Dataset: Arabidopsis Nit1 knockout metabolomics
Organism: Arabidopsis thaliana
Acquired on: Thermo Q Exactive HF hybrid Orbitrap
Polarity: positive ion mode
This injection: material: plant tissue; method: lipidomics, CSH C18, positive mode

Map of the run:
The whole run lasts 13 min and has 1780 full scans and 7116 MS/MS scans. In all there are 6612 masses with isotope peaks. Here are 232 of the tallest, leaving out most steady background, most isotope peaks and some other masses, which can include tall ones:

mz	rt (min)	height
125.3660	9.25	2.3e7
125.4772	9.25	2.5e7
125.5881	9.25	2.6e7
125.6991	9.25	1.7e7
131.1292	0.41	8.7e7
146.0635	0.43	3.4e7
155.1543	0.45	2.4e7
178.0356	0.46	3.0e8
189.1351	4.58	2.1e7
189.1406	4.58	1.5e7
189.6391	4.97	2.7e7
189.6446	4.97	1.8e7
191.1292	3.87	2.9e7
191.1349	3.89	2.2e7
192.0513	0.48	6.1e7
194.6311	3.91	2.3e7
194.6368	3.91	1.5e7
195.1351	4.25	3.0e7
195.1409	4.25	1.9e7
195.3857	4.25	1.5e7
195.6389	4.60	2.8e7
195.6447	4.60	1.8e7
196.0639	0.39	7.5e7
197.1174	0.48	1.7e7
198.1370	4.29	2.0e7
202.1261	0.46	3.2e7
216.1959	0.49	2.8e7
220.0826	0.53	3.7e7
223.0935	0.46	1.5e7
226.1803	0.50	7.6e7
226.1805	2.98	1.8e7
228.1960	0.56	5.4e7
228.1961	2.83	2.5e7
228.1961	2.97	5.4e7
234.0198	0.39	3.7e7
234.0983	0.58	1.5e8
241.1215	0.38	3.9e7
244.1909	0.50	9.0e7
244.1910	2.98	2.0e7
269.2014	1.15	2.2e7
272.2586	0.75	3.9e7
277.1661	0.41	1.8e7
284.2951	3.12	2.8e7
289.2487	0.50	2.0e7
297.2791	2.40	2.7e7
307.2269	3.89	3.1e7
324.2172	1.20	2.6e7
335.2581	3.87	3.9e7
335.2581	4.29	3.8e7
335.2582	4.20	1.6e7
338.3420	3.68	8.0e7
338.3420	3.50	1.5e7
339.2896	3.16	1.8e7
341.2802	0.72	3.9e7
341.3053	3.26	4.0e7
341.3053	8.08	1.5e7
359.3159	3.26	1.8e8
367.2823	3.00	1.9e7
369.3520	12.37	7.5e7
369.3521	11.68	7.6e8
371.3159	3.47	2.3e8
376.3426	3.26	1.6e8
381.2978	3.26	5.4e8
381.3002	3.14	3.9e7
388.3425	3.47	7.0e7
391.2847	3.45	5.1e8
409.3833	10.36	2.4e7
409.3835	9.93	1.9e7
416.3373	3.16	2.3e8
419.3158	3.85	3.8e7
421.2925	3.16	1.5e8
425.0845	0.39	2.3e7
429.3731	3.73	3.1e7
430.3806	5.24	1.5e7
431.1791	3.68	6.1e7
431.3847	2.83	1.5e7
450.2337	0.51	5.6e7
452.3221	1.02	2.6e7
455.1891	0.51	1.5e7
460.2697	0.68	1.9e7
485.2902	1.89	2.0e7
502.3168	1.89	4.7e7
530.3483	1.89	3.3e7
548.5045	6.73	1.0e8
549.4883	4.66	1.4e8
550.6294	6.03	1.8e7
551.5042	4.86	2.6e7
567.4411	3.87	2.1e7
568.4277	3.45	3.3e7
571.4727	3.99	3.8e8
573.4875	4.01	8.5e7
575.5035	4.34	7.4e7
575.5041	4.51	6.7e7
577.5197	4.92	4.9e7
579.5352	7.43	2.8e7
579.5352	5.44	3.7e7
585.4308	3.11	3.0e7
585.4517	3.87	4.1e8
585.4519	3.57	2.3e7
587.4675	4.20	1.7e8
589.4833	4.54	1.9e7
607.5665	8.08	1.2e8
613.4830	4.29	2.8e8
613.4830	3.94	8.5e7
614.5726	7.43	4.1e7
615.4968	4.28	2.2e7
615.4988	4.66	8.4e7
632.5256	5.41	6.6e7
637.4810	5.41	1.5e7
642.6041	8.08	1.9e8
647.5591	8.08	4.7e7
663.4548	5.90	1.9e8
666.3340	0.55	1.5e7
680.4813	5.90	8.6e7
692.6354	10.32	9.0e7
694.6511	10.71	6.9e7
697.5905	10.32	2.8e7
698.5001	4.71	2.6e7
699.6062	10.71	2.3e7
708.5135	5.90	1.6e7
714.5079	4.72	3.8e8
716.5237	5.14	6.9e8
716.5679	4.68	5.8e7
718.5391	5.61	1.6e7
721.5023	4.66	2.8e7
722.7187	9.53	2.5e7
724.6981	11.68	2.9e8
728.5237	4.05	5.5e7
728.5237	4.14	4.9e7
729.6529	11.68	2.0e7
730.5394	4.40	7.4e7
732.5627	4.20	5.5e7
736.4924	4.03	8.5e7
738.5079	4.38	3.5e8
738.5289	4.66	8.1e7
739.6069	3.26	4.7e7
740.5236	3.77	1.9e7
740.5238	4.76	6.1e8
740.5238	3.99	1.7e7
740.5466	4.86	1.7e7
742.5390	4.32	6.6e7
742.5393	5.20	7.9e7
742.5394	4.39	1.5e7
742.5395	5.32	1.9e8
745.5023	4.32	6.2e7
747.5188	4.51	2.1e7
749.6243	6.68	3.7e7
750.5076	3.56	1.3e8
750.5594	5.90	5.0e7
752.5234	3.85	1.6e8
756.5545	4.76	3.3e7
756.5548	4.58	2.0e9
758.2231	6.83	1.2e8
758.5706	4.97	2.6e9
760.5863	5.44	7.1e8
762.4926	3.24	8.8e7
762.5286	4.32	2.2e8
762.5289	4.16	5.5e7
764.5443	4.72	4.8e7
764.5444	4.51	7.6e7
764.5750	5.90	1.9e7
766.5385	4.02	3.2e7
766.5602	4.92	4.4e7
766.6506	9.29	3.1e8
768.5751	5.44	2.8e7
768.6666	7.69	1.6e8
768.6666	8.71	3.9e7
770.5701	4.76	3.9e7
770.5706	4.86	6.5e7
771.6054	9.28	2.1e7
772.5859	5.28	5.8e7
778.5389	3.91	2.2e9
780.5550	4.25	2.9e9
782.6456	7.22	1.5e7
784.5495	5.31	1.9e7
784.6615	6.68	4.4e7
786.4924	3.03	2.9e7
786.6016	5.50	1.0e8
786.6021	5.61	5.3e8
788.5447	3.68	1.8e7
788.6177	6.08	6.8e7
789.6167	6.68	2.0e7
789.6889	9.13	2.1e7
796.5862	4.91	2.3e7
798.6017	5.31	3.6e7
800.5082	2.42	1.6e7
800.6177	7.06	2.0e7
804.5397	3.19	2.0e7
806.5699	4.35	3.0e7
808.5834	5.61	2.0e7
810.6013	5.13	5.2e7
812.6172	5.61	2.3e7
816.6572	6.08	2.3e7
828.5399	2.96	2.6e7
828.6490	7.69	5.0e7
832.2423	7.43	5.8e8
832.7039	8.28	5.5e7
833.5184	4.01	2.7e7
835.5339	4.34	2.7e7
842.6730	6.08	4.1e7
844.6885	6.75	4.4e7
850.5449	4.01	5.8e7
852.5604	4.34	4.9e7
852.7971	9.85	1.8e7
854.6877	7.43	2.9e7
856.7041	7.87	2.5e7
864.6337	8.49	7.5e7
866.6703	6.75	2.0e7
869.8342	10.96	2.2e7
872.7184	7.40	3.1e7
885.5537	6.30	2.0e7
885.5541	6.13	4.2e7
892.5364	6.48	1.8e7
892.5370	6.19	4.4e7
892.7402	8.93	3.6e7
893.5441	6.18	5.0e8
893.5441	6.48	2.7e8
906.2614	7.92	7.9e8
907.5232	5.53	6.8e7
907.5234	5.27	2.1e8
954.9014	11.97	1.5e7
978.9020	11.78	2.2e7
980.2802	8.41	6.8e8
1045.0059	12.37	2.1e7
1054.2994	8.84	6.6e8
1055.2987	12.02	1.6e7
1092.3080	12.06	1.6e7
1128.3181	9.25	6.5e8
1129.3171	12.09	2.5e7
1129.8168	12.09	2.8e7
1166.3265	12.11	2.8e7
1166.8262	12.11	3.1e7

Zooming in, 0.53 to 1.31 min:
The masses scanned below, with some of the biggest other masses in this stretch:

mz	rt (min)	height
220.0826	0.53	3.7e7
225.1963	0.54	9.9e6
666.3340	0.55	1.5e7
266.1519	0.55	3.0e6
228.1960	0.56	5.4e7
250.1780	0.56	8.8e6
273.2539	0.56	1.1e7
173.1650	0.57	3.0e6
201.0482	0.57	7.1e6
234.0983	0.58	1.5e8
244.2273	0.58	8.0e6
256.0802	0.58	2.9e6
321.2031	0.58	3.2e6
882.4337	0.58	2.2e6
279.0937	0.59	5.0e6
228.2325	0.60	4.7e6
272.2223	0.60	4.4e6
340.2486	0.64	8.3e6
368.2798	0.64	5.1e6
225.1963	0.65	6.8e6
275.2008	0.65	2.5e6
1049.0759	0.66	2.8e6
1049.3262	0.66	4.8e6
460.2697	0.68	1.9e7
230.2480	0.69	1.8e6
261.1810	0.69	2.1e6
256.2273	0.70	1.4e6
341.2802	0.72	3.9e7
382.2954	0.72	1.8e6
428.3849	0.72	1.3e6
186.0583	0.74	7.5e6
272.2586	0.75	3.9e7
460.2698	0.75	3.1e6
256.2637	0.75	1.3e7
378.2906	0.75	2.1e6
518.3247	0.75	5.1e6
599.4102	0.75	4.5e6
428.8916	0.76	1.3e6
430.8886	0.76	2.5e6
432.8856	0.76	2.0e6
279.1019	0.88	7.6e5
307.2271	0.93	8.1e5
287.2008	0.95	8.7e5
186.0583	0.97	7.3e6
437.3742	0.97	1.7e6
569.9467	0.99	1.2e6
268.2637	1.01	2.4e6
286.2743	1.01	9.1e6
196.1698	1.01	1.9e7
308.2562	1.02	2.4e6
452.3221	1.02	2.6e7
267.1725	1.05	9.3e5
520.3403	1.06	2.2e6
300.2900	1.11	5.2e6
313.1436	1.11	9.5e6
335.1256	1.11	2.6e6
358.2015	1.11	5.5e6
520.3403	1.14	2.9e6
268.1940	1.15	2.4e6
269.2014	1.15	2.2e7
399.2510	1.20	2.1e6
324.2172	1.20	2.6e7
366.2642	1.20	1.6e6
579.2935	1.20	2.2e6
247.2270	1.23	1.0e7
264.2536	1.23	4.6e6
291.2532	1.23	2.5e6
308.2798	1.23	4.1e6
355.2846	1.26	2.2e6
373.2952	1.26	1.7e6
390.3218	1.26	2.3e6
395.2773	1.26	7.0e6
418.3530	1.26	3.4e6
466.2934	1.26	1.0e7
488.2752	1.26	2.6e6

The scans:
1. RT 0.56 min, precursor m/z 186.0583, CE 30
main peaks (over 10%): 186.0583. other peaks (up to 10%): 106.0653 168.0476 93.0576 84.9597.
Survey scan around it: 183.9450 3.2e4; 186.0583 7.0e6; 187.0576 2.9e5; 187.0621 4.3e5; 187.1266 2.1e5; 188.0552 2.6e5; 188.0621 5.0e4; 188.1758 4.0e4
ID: Ion formula probably C8H12NO2S+. The call may need more than this one scan. Confidence 0.69.
Fragment ions: 186.0583 = precursor; 168.0476 = C8H10NOS+; 106.0653 = C7H8N+; 93.0576 = C6H7N+•

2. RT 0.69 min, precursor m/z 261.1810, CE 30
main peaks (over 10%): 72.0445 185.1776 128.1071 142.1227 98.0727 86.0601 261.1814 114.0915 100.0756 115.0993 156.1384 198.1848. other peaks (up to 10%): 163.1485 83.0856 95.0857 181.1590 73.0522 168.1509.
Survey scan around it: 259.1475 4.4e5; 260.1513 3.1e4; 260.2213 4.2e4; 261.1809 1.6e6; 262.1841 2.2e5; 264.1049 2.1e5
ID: Likely formula C12H24N2O4 ([M+H]+, ion C12H25N2O4+). Confidence 0.88.
Fragment ions: 261.1814 = precursor; 156.1384 = C9H18NO+; 142.1227 = C8H16NO+; 128.1071 = C7H14NO+; 114.0915 = C6H12NO+; 100.0756 = C5H10NO+; 95.0857 = C7H11+; 86.0601 = C4H8NO+; 83.0856 = C6H11+; 72.0445 = C3H6NO+

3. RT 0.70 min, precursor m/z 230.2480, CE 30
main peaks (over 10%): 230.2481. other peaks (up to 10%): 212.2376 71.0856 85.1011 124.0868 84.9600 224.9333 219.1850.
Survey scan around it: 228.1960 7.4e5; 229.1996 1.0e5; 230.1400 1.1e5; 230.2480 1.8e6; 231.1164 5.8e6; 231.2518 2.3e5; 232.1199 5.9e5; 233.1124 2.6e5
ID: The ion is C14H32NO+. Confidence 0.97.
Fragment ions: 230.2481 = precursor; 212.2376 = C14H30N+; 85.1011 = C6H13+; 71.0856 = C5H11+

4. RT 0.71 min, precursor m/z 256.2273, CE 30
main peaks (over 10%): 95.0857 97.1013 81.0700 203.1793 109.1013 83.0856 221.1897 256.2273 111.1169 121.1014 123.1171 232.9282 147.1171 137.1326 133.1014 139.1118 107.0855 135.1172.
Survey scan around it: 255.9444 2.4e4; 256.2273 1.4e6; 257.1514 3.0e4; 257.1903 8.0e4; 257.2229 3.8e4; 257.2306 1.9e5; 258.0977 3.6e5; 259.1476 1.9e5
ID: The ion is C15H30NO2+. Confidence 0.99.
Fragment ions: 256.2273 = precursor; 221.1897 = C15H25O+; 203.1793 = C15H23+; 139.1118 = C9H15O+; 137.1326 = C10H17+; 135.1172 = C10H15+; 133.1014 = C10H13+; 123.1171 = C9H15+; 121.1014 = C9H13+; 111.1169 = C8H15+; 109.1013 = C8H13+; 107.0855 = C8H11+; 97.1013 = C7H13+; 95.0857 = C7H11+; 83.0856 = C6H11+; 81.0700 = C6H9+

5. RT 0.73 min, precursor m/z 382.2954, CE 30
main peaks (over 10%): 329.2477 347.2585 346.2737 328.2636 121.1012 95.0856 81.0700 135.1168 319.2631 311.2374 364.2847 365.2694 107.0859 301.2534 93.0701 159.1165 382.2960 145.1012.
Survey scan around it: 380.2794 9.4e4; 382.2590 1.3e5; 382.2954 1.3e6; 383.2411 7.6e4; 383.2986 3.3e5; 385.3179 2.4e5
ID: The ion is C22H40NO4+. Confidence 0.96.
Fragment ions: 382.2960 = precursor; 365.2694 = C22H37O4+; 364.2847 = C22H38NO3+; 347.2585 = C22H35O3+; 346.2737 = C22H36NO2+; 329.2477 = C22H33O2+; 328.2636 = C22H34NO+; 319.2631 = C21H35O2+; 311.2374 = C22H31O+; 301.2534 = C21H33O+; 159.1165 = C12H15+; 145.1012 = C11H13+; 135.1168 = C10H15+; 121.1012 = C9H13+; 107.0859 = C8H11+; 95.0856 = C7H11+; 93.0701 = C7H9+; 81.0700 = C6H9+

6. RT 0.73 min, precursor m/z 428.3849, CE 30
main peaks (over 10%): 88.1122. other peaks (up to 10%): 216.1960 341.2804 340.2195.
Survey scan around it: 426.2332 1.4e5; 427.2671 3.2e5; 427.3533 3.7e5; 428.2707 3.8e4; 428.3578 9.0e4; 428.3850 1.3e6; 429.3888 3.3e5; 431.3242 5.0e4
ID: Candidate ion formulas, none certain: C24H50N3O3+ 0.75. Top candidate: [M+H]+ of C24H49N3O3. Assuming C24H50N3O3+: peaks explained: 341.2804 C19H37N2O3+, 216.1960 C12H26NO2+, 88.1122 C5H14N+. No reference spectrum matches.

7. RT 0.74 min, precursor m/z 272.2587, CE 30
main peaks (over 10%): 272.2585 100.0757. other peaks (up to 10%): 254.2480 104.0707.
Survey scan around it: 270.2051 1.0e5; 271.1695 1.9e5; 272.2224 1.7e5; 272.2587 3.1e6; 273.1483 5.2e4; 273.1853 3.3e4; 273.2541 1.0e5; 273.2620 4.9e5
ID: Likely formula C16H33NO2 ([M+H]+, ion C16H34NO2+). Confidence 0.96.
Fragment ions: 272.2585 = precursor; 254.2480 = C16H32NO+; 104.0707 = C4H10NO2+; 100.0757 = C5H10NO+
Structure candidates for C16H33NO2 [M+H]+, most likely first: 4-dodecyl-4-oxidomorpholin-4-ium, CCCCCCCCCCCC[N+]1([O-])CCOCC1 (0.23); other (0.77)

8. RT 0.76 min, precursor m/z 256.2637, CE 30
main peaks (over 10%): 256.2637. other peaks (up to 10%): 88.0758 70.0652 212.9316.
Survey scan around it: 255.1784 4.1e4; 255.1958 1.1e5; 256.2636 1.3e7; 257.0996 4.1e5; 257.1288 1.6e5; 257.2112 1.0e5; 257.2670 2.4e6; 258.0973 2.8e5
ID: Likely formula C16H33NO ([M+H]+, ion C16H34NO+). Confidence 0.77.
Fragment ions: 256.2637 = precursor; 88.0758 = C4H10NO+; 70.0652 = C4H8N+
Structure candidates for C16H33NO [M+H]+, most likely first: Palmitamide, CCCCCCCCCCCCCCCC(N)=O (0.10); other (0.90)

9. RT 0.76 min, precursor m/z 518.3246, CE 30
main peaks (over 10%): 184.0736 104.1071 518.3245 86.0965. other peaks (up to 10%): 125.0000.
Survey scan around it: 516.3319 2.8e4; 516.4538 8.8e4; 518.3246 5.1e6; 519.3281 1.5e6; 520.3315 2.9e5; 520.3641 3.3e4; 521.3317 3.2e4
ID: [M+H]+ of LPC 18:3, C26H48NO7P (rule-based lipid annotation).
Fragment ions: 518.3245 = precursor; 184.0736 = C5H15NO4P+; 125.0000 = C2H6O4P+; 104.1071 = C5H14NO+; 86.0965 = C5H12N+

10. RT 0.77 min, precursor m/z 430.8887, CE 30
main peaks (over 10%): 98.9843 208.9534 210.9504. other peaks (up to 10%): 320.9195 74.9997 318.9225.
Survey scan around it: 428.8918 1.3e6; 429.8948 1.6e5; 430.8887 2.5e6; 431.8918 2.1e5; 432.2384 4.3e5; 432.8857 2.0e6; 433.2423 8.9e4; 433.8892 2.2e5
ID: [M+H]+ of C9H15Cl6O4P, probably Tris(1,3-dichloro-2-propyl) phosphate, O=P(OC(CCl)CCl)(OC(CCl)CCl)OC(CCl)CCl. Confidence 0.74. Likely class: Organic phosphoric acids and derivatives. What was isolated is the M+2 isotope of that ion.

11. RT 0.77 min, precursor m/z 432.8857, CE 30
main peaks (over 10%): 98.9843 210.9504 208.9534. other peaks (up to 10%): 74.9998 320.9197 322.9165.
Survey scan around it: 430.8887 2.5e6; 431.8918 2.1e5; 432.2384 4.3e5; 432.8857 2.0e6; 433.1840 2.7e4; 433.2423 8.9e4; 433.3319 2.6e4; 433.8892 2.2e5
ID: Likely inorganic or metal-containing ion. Confidence 0.80.

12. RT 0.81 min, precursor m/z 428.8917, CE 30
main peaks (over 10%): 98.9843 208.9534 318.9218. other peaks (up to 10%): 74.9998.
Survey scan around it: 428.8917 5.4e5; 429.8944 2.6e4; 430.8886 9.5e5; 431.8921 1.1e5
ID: [M+H]+ of C9H15Cl6O4P, probably Tris(1,3-dichloro-2-propyl) phosphate, O=P(OC(CCl)CCl)(OC(CCl)CCl)OC(CCl)CCl. Confidence 0.79. Likely class: Organic phosphoric acids and derivatives.
Fragment ions: 208.9534 = C3H8Cl2O4P+
Structure candidates for C9H15Cl6O4P [M+H]+, most likely first: Tris(1,3-dichloro-2-propyl) phosphate, O=P(OC(CCl)CCl)(OC(CCl)CCl)OC(CCl)CCl (0.79); other (0.21)

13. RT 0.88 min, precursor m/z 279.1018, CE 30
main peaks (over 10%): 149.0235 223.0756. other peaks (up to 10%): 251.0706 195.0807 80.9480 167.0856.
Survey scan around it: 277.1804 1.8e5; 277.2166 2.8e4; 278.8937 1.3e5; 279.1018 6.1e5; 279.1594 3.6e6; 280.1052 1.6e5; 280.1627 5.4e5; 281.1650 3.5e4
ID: Ion formula probably C18H15O3+. Confidence 0.79. The spectrum may be mixed.
Fragment ions: 251.0706 = C16H11O3+; 223.0756 = C15H11O2+; 195.0807 = C14H11O+; 167.0856 = C13H11+; 149.0235 = C8H5O3+

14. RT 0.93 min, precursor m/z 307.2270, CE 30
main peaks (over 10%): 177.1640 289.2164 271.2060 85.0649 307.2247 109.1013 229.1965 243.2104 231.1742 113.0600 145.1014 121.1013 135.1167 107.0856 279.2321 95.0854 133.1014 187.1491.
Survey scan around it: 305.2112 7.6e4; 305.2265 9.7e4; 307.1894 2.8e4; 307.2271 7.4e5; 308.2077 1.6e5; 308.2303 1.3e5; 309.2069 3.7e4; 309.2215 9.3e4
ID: The ion is C19H31O3+. Confidence 1.00.
Fragment ions: 307.2247 = precursor; 289.2164 = C19H29O2+; 279.2321 = C18H31O2+; 271.2060 = C19H27O+; 243.2104 = C18H27+; 231.1742 = C16H23O+; 187.1491 = C14H19+; 177.1640 = C13H21+; 145.1014 = C11H13+; 135.1167 = C10H15+; 133.1014 = C10H13+; 121.1013 = C9H13+; 113.0600 = C6H9O2+; 109.1013 = C8H13+; 107.0856 = C8H11+; 95.0854 = C7H11+; 85.0649 = C5H9O+

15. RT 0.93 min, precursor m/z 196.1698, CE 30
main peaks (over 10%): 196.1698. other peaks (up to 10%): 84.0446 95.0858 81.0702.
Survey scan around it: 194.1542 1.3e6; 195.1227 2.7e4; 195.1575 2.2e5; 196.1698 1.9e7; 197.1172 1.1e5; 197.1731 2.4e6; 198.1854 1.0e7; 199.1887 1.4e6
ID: The ion is C12H22NO+. Confidence 1.00.
Fragment ions: 196.1698 = precursor; 95.0858 = C7H11+; 84.0446 = C4H6NO+; 81.0702 = C6H9+

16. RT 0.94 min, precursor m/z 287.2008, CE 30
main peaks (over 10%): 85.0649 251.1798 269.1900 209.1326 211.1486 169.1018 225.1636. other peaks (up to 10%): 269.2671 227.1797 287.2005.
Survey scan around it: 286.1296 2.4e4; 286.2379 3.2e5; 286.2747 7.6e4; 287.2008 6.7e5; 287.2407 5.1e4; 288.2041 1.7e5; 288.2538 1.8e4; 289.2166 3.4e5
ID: Likely formula C19H26O2 ([M+H]+, ion C19H27O2+). Confidence 0.86.
Fragment ions: 287.2005 = precursor; 269.1900 = C19H25O+; 251.1798 = C19H23+; 227.1797 = C17H23+; 225.1636 = C17H21+; 211.1486 = C16H19+; 209.1326 = C16H17+; 169.1018 = C13H13+; 85.0649 = C5H9O+
Structure candidates for C19H26O2 [M+H]+, most likely first: CC12CCC3C(=CC=C4CC(O)CCC43C)C1CCC2=O (0.07); 19-Nor-4-hydroxyabieta-8,11,13-trien-7-one, CC(C)c1ccc2c(c1)C(=O)CC1C(C)(O)CCCC21C (0.04); other (0.89)

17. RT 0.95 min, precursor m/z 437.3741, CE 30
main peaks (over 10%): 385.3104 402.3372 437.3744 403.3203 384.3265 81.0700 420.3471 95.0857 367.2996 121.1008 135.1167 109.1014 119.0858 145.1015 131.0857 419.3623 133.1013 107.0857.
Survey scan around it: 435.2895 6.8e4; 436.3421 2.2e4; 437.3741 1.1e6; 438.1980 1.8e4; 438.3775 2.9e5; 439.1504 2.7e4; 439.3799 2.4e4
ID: Neutral losses: NH3 to 420.3471, H2O + NH3 to 402.3372. Candidate ion formulas, none certain: C26H49N2O3+ 0.93. Top candidate: [M+H]+ of C26H48N2O3. Assuming C26H49N2O3+: assigned product ions: 420.3471 C26H46NO3+, 402.3372 C26H44NO2+, 384.3265 C26H42NO+, 145.1015 C11H13+, 135.1167 C10H15+, 133.1013 C10H13+, 131.0857 C10H11+, 121.1008 C9H13+, 119.0858 C9H11+, 109.1014 C8H13+, 107.0857 C8H11+, 95.0857 C7H11+, 81.0700 C6H9+. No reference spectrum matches.

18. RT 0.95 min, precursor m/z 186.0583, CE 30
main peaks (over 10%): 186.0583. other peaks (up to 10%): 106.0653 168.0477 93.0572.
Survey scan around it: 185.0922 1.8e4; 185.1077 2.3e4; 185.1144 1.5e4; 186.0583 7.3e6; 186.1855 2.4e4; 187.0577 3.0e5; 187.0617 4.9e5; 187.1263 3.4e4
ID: Ion formula probably C8H12NO2S+. The call may need more than this one scan. Confidence 0.73.
Fragment ions: 186.0583 = precursor; 168.0477 = C8H10NOS+; 106.0653 = C7H8N+; 93.0572 = C6H7N+•

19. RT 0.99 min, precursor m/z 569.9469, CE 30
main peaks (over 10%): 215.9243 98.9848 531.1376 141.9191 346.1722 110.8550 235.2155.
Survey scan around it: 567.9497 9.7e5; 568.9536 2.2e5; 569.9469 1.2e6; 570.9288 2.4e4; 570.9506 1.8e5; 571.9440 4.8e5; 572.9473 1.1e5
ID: Likely inorganic or metal-containing ion. Confidence 0.65.

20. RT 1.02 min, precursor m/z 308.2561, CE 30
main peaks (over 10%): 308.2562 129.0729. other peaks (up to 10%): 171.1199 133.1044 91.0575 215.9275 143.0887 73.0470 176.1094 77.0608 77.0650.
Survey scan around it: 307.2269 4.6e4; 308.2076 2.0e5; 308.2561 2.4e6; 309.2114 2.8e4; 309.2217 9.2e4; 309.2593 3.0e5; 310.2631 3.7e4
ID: The ion is C17H35NNaO2+. This ion alone may not settle the call.

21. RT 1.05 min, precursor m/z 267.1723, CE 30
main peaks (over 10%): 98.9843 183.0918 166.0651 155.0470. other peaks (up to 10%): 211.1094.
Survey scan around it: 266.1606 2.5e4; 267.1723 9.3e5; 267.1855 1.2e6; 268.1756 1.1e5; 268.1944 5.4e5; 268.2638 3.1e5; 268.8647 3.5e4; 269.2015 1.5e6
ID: [M+H]+ of C12H27O4P, probably Tributyl phosphate, CCCCOP(=O)(OCCCC)OCCCC. Confidence 0.86. Likely class: Organic phosphoric acids and derivatives. The spectrum may be mixed.
Fragment ions: 155.0470 = C4H12O4P+; 98.9843 = H4O4P+
Structure candidates for C12H27O4P [M+H]+, most likely first: Tributyl phosphate, CCCCOP(=O)(OCCCC)OCCCC (0.86); Triisobutyl phosphate, CC(C)COP(=O)(OCC(C)C)OCC(C)C (0.09); other (0.05)

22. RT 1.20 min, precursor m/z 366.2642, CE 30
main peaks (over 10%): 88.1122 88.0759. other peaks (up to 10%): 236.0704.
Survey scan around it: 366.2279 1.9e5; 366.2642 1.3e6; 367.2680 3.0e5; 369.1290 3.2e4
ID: Ion formula probably C21H36NO4+. Confidence 0.78.
Fragment ions: 88.1122 = C5H14N+; 88.0759 = C4H10NO+

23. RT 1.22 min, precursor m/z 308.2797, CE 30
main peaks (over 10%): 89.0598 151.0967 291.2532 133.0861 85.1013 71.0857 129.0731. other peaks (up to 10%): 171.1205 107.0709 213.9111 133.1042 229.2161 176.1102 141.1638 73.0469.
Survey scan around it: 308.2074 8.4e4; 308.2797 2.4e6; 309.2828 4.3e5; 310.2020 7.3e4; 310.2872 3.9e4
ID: Tentatively 2-[2-(2-decoxyethoxy)ethoxy]ethanol, CCCCCCCCCCOCCOCCOCCO or a related isomer (C16H34O4, [M+NH4]+). Confidence 0.55. Likely class: Organooxygen compounds.
Fragment ions: 291.2532 = C16H35O4+; 151.0967 = C6H15O4+; 107.0709 = C4H11O3+; 85.1013 = C6H13+; 71.0857 = C5H11+

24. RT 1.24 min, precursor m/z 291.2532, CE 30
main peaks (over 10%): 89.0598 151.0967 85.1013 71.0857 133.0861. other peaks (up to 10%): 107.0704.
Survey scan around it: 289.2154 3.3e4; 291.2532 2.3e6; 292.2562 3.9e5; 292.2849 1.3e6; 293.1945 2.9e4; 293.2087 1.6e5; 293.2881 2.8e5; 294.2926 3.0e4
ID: Elutes with scan 23, and together they fit one molecule, C16H34O4, as [M+NH4]+ there and [M+H]+ here. The ion is then C16H35O4+.
Fragment ions: 151.0967 = C6H15O4+; 107.0704 = C4H11O3+; 85.1013 = C6H13+; 71.0857 = C5H11+

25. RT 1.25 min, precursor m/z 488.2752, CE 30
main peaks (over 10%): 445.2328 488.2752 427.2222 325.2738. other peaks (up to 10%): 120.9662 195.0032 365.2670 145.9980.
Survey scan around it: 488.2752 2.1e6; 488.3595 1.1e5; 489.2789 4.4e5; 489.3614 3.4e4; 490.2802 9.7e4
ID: Likely formula C22H44NO7P ([M+Na]+, ion C22H44NNaO7P+). Confidence 0.99. Likely class: Glycerophospholipids.
Fragment ions: 488.2752 = precursor; 445.2328 = C20H39NaO7P+; 427.2222 = C20H37NaO6P+; 325.2738 = C20H37O3+; 195.0032 = C3H9NaO6P+

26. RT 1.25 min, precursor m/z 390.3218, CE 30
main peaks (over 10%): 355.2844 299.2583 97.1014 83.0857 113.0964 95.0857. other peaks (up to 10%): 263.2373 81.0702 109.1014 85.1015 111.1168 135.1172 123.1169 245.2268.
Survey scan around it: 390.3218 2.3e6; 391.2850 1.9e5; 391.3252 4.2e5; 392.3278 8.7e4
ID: Probably MG 18:1;O, C21H40O5, as [M+NH4]+. Confidence 0.71.
Fragment ions: 355.2844 = C21H39O4+; 299.2583 = C18H35O3+; 263.2373 = C18H31O+; 245.2268 = C18H29+; 135.1172 = C10H15+; 123.1169 = C9H15+; 113.0964 = C7H13O+; 111.1168 = C8H15+; 109.1014 = C8H13+; 97.1014 = C7H13+; 95.0857 = C7H11+; 85.1015 = C6H13+; 83.0857 = C6H11+; 81.0702 = C6H9+

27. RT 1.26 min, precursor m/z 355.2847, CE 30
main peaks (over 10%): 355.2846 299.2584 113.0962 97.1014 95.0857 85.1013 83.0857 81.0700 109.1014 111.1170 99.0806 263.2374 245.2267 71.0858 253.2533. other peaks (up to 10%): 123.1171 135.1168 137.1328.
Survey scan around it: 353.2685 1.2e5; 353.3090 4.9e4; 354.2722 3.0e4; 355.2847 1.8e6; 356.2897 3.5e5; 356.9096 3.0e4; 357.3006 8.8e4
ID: Appears at about the same time as scan 26, and the two masses fit one molecule, C21H40O5, as [M+NH4]+ there and [M+H-H2O]+ here. So this ion is probably C21H39O4+.
Fragment ions: 355.2846 = precursor; 263.2374 = C18H31O+; 137.1328 = C10H17+; 135.1168 = C10H15+; 123.1171 = C9H15+; 113.0962 = C7H13O+; 111.1170 = C8H15+; 109.1014 = C8H13+; 99.0806 = C6H11O+; 97.1014 = C7H13+; 95.0857 = C7H11+; 85.1013 = C6H13+; 83.0857 = C6H11+; 81.0700 = C6H9+; 71.0858 = C5H11+

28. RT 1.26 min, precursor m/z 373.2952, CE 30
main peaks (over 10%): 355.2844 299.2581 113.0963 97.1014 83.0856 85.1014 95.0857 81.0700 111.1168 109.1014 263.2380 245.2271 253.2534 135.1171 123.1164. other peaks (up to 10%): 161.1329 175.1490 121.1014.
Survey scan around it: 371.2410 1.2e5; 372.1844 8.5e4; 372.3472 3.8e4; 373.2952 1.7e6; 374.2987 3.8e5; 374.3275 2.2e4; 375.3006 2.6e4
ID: Appears at about the same time as scan 26, and together they fit one molecule, C21H40O5, as [M+NH4]+ there and [M+H]+ here. So this ion is probably C21H41O5+.
Fragment ions: 355.2844 = C21H39O4+; 299.2581 = C18H35O3+; 263.2380 = C18H31O+; 253.2534 = C17H33O+; 245.2271 = C18H29+; 175.1490 = C13H19+; 161.1329 = C12H17+; 135.1171 = C10H15+; 123.1164 = C9H15+; 121.1014 = C9H13+; 113.0963 = C7H13O+; 111.1168 = C8H15+; 109.1014 = C8H13+; 97.1014 = C7H13+; 95.0857 = C7H11+; 85.1014 = C6H13+; 83.0856 = C6H11+; 81.0700 = C6H9+

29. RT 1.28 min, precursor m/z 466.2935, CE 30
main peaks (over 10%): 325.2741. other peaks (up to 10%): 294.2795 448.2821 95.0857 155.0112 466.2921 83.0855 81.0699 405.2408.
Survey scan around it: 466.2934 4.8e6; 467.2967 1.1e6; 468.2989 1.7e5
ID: Elutes with scan 25, and the two masses fit one molecule, C22H44NO7P, as [M+Na]+ there and [M+H]+ here. Fragments are those of a lysophosphatidylethanolamine. Mass fits LPE 17:1, C22H44NO7P, as [M+H]+.
Fragment ions: 466.2921 = precursor; 448.2821 = C22H43NO6P+; 325.2741 = C20H37O3+; 294.2795 = C19H36NO+; 155.0112 = C3H8O5P+; 95.0857 = C7H11+

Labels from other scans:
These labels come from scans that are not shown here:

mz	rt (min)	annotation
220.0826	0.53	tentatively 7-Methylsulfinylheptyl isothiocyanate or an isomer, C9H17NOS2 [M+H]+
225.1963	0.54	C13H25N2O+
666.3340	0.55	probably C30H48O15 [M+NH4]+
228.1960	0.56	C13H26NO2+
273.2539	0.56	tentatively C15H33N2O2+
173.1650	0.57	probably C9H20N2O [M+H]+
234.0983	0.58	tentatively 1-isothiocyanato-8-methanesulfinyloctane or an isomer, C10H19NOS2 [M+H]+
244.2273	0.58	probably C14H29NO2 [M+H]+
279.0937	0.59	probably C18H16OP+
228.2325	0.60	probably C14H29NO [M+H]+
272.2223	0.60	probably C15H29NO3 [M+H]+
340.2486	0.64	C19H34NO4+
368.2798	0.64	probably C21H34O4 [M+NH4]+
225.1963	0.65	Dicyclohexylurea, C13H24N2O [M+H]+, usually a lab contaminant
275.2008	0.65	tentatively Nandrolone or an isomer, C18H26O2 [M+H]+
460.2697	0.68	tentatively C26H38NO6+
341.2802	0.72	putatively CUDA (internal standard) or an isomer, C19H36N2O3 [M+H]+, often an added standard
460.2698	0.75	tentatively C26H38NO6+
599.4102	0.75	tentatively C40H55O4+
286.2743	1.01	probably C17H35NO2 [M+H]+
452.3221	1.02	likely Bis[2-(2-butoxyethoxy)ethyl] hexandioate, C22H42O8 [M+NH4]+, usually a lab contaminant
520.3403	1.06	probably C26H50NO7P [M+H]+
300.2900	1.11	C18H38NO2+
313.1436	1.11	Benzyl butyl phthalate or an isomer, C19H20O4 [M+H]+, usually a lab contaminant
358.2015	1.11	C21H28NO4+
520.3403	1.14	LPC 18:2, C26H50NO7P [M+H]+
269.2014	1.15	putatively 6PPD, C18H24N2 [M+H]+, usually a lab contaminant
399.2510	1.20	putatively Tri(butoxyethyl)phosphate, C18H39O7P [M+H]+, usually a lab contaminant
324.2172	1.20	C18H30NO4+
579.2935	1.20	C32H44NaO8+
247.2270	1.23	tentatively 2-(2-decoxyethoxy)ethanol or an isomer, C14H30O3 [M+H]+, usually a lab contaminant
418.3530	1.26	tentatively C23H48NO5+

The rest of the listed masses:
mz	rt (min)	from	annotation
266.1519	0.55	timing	probably [M+K]+ of the molecule that gives 228.1960 (C13H25NO2)
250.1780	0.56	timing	probably [M+Na]+ of the molecule that gives 228.1960 (C13H25NO2)
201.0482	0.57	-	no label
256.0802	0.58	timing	probably [M+Na]+ of the molecule that gives 234.0983 (tentatively 1-isothiocyanato-8-methanesulfinyloctane or an isomer)
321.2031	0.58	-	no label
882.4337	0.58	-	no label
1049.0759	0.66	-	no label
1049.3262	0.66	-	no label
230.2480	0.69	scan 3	C14H32NO+
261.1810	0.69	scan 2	probably C12H24N2O4 [M+H]+
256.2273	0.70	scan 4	C15H30NO2+
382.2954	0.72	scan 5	C22H40NO4+
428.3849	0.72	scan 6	no label
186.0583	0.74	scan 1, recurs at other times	tentatively C8H12NO2S+ (perhaps background, or a peak's tail)
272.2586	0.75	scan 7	probably C16H33NO2 [M+H]+
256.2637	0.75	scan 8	probably C16H33NO [M+H]+
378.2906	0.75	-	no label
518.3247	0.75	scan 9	LPC 18:3, C26H48NO7P [M+H]+
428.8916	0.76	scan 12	likely Tris(1,3-dichloro-2-propyl) phosphate, C9H15Cl6O4P [M+H]+, usually a lab contaminant
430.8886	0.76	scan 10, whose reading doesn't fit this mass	no label
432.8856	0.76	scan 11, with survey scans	probably an isotope peak of 430.8886
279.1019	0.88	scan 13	tentatively C18H15O3+ (the spectrum may be mixed)
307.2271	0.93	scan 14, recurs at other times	C19H31O3+ (perhaps background, or a peak's tail)
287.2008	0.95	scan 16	probably C19H26O2 [M+H]+
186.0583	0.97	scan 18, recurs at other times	tentatively C8H12NO2S+ (perhaps background, or a peak's tail)
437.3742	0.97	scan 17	no label
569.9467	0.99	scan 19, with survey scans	probably an isotope peak of 567.9497
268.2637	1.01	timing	probably [M+H-H2O]+ of the molecule that gives 286.2743 (C17H35NO2)
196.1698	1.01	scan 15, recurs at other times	C12H22NO+ (perhaps background, or a peak's tail)
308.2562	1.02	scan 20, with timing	probably [M+Na]+ of the molecule that gives 286.2743 (C17H35NO2)
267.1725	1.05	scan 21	likely Tributyl phosphate, C12H27O4P [M+H]+ (the spectrum may be mixed), usually a lab contaminant
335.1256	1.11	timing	probably [M+Na]+ of the molecule that gives 313.1436 (Benzyl butyl phthalate or an isomer), usually a lab contaminant
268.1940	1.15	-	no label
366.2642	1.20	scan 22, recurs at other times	tentatively C21H36NO4+ (perhaps background, or a peak's tail)
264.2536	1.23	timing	probably [M+NH4]+ of the molecule that gives 247.2270 (tentatively 2-(2-decoxyethoxy)ethanol or an isomer), usually a lab contaminant
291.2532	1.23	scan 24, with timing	probably [M+H]+ of the molecule that gives 308.2798 (tentatively 2-[2-(2-decoxyethoxy)ethoxy]ethanol or an isomer), usually a lab contaminant
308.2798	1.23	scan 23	tentatively 2-[2-(2-decoxyethoxy)ethoxy]ethanol or an isomer, C16H34O4 [M+NH4]+, usually a lab contaminant
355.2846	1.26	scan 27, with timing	probably [M+H-H2O]+ of the molecule that gives 390.3218 (likely MG 18:1;O)
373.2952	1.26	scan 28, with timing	probably [M+H]+ of the molecule that gives 390.3218 (likely MG 18:1;O)
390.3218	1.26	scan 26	likely MG 18:1;O, C21H40O5 [M+NH4]+
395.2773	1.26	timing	probably [M+Na]+ of the molecule that gives 390.3218 (likely MG 18:1;O)
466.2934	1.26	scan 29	LPE 17:1, C22H44NO7P [M+H]+
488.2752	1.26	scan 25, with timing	probably [M+Na]+ of the molecule that gives 466.2934 (LPE 17:1)

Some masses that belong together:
- At 0.56 min, 3 masses probably come from one molecule, C13H25NO2: 228.1960 [M+H]+, 250.1780 [M+Na]+ and 266.1519 [M+K]+.
- At 0.58 min, 2 masses probably come from one molecule, tentatively 1-isothiocyanato-8-methanesulfinyloctane or an isomer (C10H19NOS2): 234.0983 [M+H]+ and 256.0802 [M+Na]+.
- At 1.01 min, 3 masses probably come from one molecule, C17H35NO2: 286.2743 [M+H]+, 308.2562 [M+Na]+ and 268.2637 [M+H-H2O]+.
- At 1.11 min, 2 masses probably come from one molecule, Benzyl butyl phthalate or an isomer (C19H20O4), usually a lab contaminant: 313.1436 [M+H]+ and 335.1256 [M+Na]+.
- At 1.23 min, 2 masses probably come from one molecule, tentatively 2-(2-decoxyethoxy)ethanol or an isomer (C14H30O3), usually a lab contaminant: 247.2270 [M+H]+ and 264.2536 [M+NH4]+.
- At 1.23 min, 2 masses probably come from one molecule, tentatively 2-[2-(2-decoxyethoxy)ethoxy]ethanol or an isomer (C16H34O4), usually a lab contaminant: 308.2798 [M+NH4]+ and 291.2532 [M+H]+.
- At 1.26 min, 2 masses probably come from one molecule, LPE 17:1 (C22H44NO7P): 466.2934 [M+H]+ and 488.2752 [M+Na]+.
- At 1.26 min, 4 masses probably come from one molecule, likely MG 18:1;O (C21H40O5): 390.3218 [M+NH4]+, 373.2952 [M+H]+, 395.2773 [M+Na]+ and 355.2846 [M+H-H2O]+.